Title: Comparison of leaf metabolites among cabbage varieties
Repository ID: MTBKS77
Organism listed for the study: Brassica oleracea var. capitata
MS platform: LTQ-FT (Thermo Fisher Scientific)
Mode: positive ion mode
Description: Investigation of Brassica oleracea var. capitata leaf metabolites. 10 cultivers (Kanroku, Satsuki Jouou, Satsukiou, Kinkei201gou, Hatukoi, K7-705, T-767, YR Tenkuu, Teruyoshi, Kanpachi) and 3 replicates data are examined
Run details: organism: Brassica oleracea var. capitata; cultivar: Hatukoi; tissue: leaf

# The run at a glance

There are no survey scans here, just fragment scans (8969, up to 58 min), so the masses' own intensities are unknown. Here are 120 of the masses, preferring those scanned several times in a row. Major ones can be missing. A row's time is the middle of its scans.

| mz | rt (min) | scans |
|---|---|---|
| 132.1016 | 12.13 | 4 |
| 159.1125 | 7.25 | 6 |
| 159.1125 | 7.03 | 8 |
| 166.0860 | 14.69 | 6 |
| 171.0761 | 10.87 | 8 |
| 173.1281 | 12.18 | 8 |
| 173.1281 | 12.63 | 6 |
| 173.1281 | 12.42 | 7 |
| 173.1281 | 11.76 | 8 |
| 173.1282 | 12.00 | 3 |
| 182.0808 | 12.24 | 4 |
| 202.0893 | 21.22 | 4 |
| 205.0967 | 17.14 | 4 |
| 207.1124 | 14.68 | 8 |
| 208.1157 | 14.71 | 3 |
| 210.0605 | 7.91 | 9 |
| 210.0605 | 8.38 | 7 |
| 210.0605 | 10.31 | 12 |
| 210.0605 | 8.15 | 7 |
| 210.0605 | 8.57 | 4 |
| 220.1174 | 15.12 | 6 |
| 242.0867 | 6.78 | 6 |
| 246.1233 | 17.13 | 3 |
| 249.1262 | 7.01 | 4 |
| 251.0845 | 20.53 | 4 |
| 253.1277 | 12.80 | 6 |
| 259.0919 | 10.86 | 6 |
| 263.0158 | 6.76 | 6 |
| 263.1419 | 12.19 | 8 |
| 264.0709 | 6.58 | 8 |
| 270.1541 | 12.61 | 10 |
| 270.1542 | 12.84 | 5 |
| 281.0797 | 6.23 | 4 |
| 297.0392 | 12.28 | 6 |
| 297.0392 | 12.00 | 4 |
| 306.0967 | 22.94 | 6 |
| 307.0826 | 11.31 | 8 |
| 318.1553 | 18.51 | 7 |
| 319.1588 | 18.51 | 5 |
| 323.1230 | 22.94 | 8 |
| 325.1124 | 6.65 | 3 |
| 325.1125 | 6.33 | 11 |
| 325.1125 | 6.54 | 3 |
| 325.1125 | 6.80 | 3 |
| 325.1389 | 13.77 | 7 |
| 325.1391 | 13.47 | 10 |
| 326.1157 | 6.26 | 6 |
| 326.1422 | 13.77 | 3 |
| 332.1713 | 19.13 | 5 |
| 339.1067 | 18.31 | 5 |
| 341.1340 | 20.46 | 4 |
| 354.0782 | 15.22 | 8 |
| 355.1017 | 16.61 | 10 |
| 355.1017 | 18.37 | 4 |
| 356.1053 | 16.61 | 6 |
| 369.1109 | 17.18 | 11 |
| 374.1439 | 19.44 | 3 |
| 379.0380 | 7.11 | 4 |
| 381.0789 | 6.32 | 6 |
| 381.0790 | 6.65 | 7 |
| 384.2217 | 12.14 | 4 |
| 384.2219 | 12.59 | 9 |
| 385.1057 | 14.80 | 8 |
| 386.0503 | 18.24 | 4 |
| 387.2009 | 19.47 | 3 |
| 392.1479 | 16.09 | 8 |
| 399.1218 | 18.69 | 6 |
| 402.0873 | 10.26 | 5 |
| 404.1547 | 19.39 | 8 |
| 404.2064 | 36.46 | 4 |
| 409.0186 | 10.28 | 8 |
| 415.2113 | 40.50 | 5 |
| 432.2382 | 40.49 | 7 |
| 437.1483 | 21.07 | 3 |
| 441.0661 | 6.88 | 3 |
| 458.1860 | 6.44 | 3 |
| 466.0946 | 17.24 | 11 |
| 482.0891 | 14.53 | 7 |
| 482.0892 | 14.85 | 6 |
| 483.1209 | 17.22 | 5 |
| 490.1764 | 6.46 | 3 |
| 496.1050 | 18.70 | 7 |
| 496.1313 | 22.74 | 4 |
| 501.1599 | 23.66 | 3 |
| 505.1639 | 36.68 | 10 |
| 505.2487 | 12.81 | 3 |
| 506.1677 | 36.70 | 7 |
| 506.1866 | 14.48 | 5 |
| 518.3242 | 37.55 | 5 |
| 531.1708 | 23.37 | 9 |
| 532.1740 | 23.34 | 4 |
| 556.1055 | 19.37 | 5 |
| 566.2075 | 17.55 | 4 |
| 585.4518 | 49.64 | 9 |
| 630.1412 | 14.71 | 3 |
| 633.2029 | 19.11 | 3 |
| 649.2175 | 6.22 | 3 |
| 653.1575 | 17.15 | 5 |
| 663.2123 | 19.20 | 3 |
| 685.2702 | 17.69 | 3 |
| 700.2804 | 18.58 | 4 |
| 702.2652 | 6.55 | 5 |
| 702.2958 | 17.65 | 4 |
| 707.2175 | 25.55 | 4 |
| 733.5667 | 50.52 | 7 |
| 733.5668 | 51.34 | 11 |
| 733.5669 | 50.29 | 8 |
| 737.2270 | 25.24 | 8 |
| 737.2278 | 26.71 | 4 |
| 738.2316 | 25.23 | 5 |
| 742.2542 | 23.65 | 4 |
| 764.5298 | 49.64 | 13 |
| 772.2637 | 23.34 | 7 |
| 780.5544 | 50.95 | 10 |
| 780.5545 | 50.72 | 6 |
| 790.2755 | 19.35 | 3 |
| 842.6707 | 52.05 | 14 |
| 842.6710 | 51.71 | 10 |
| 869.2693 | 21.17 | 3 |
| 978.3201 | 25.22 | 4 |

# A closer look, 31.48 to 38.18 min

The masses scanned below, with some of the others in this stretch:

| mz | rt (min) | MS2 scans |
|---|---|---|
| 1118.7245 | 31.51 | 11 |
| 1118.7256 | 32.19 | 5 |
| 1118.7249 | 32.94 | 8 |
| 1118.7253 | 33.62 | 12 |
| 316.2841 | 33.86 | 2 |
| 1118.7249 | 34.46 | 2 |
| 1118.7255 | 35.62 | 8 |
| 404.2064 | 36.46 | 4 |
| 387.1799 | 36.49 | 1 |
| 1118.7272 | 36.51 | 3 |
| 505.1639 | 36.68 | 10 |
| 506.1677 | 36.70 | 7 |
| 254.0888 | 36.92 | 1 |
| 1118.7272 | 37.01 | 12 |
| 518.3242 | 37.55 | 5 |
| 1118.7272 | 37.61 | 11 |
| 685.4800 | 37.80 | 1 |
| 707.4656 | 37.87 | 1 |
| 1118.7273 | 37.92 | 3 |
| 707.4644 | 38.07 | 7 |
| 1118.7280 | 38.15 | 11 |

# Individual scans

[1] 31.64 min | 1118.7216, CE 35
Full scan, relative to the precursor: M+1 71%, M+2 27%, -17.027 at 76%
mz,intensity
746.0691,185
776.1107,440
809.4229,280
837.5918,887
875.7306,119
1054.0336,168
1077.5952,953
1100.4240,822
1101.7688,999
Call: Ion formula probably C60H96N9O11+. Another ion of the same compound would help confirm this. Much of the strong signal is not assigned to this ion.

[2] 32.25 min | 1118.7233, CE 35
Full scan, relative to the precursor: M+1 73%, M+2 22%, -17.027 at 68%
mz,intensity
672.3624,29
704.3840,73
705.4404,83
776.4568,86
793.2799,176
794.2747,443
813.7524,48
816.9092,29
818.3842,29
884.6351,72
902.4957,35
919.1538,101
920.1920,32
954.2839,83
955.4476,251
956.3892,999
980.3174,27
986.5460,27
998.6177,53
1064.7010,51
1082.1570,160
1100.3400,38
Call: Ion formula probably C60H96N9O11+. Another ion of the same compound would help confirm this. Much of the strong signal is not assigned to this ion.

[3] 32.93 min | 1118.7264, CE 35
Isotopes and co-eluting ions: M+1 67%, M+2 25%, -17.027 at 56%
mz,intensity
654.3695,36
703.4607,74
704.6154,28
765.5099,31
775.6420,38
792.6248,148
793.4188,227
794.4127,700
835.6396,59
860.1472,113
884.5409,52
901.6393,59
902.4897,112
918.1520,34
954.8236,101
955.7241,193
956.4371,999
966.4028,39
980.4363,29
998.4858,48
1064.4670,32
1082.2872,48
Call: Ion formula probably C60H96N9O11+. Another ion of the same compound would help confirm this.
Fragment ions:
902.4897 C49H68N5O11+

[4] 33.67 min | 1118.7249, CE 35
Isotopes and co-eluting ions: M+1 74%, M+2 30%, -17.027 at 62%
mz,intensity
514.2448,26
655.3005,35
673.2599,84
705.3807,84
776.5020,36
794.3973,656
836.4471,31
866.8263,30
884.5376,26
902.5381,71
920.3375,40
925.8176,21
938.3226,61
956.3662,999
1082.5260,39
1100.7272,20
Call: Ion formula probably C60H96N9O11+. Another ion of the same compound would help confirm this. Much of the strong signal is not assigned to this ion.

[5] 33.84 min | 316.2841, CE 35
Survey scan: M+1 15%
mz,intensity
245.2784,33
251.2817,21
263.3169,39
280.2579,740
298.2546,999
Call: The ion is C18H38NO3+. This scan alone may not settle the call. Much of the strong signal is not assigned to this ion.

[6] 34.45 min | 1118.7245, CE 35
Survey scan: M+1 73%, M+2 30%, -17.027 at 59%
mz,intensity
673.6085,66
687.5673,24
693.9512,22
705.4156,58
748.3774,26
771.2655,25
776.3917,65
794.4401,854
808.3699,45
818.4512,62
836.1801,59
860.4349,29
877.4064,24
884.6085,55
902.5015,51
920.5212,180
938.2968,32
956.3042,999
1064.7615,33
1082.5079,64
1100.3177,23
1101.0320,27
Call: Ion formula probably C60H96N9O11+. Another ion of the same compound would help confirm this.
Fragment ions:
808.3699 C38H50N9O11+
902.5015 C48H68N7O10+

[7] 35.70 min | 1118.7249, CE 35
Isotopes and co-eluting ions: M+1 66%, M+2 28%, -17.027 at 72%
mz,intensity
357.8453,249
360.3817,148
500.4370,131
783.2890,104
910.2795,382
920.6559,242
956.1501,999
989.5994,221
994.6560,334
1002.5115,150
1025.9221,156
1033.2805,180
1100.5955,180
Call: Ion formula probably C60H96N9O11+. Another ion of the same compound would help confirm this. Much of the strong signal is not assigned to this ion.

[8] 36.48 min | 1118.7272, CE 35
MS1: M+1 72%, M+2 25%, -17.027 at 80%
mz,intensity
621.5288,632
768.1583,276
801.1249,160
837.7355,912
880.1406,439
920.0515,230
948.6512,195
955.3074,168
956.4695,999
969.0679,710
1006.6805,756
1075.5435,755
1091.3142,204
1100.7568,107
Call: Ion formula probably C60H96N9O11+. Another ion of the same compound would help confirm this. Much of the strong signal is not assigned to this ion.

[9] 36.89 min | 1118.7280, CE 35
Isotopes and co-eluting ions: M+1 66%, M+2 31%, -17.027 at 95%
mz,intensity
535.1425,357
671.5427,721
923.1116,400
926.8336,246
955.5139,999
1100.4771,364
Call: Ion formula probably C60H96N9O11+. Another ion of the same compound would help confirm this. Much of the strong signal is not assigned to this ion.

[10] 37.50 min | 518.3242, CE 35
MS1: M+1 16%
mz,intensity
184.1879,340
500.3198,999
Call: Ion formula probably C26H49NO7P+. This scan alone may not settle the call.

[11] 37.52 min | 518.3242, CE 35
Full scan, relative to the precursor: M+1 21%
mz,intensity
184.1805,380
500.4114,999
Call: Ion formula probably C26H49NO7P+. This scan alone may not settle the call. Much of the strong signal is not assigned to this ion.

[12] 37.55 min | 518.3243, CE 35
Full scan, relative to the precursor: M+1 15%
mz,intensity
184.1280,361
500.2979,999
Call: Ion formula probably C26H49NO7P+. This scan alone may not settle the call. Much of the strong signal is not assigned to this ion.

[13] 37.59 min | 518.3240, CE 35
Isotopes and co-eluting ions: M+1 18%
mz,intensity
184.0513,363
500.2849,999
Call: Likely the lipid LPC 18:3 (C26H48NO7P, [M+H]+). This scan alone may not settle the call.

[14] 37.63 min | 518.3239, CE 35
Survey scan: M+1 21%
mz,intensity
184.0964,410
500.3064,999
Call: The ion is C26H49NO7P+. This scan alone may not settle the call.

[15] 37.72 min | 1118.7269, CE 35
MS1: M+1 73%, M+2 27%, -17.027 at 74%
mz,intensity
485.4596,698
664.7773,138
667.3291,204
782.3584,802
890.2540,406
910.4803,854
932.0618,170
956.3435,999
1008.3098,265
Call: Ion formula probably C60H96N9O11+. Another ion of the same compound would help confirm this. Much of the strong signal is not assigned to this ion.

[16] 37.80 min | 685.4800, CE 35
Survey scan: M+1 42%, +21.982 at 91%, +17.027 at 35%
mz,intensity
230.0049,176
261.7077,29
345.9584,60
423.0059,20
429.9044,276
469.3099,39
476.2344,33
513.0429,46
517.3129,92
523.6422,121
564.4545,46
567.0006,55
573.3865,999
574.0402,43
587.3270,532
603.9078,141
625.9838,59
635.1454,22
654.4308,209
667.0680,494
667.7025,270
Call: Ion formula probably C38H70O8P+. This scan alone may not settle the call. Much of the strong signal is not assigned to this ion.

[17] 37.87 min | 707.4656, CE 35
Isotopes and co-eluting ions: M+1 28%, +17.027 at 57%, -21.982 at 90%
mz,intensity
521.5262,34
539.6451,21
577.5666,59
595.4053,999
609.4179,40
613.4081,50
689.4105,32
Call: Ion formula probably C40H68O8P+. This scan alone may not settle the call. Much of the strong signal is not assigned to this ion.

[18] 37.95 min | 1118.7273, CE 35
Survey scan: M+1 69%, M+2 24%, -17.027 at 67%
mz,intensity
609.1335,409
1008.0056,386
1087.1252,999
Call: Ion formula probably C60H96N9O11+. Another ion of the same compound would help confirm this. Much of the strong signal is not assigned to this ion.

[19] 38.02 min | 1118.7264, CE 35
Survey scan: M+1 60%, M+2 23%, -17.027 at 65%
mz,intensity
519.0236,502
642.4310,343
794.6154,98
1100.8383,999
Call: Ion formula probably C60H96N9O11+. Another ion of the same compound would help confirm this. Much of the strong signal is not assigned to this ion.

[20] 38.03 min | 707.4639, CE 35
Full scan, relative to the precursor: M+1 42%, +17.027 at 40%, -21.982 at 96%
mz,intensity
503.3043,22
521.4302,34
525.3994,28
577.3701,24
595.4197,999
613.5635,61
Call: Ion formula probably C40H68O8P+. This scan alone may not settle the call.

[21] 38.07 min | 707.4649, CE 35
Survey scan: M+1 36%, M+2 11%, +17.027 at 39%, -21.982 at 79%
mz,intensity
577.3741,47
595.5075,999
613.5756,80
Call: Ion formula probably C40H68O8P+. This scan alone may not settle the call. Much of the strong signal is not assigned to this ion.

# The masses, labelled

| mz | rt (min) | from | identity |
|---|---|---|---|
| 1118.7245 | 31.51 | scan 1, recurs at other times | tentatively C60H96N9O11+ (the spectrum may be mixed) (perhaps background, or a peak's tail) |
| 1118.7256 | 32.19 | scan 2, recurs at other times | tentatively C60H96N9O11+ (the spectrum may be mixed) (perhaps background, or a peak's tail) |
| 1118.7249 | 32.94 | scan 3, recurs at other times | tentatively C60H96N9O11+ (perhaps background, or a peak's tail) |
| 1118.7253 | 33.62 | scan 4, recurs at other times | tentatively C60H96N9O11+ (the spectrum may be mixed) (perhaps background, or a peak's tail) |
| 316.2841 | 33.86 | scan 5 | probably C18H38NO3+ (the spectrum may be mixed) |
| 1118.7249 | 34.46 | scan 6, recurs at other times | tentatively C60H96N9O11+ (perhaps background, or a peak's tail) |
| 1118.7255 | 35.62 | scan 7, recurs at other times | tentatively C60H96N9O11+ (the spectrum may be mixed) (perhaps background, or a peak's tail) |
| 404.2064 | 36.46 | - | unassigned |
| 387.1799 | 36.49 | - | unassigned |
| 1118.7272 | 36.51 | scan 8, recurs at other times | tentatively C60H96N9O11+ (the spectrum may be mixed) (perhaps background, or a peak's tail) |
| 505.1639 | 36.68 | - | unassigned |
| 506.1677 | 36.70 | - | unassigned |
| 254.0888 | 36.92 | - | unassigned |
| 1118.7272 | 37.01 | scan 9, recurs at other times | tentatively C60H96N9O11+ (the spectrum may be mixed) (perhaps background, or a peak's tail) |
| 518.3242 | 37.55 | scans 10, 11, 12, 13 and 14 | likely LPC 18:3, C26H48NO7P [M+H]+ |
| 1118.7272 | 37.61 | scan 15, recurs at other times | tentatively C60H96N9O11+ (the spectrum may be mixed) (perhaps background, or a peak's tail) |
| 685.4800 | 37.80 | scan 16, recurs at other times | tentatively C38H70O8P+ (the spectrum may be mixed) (perhaps background, or a peak's tail) |
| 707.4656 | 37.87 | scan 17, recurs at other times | tentatively C40H68O8P+ (the spectrum may be mixed) (perhaps background, or a peak's tail) |
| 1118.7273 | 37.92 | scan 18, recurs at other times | tentatively C60H96N9O11+ (the spectrum may be mixed) (perhaps background, or a peak's tail) |
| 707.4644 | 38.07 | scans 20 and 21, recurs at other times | tentatively C40H68O8P+ (perhaps background, or a peak's tail) |
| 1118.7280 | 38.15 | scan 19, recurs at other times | tentatively C60H96N9O11+ (the spectrum may be mixed) (perhaps background, or a peak's tail) |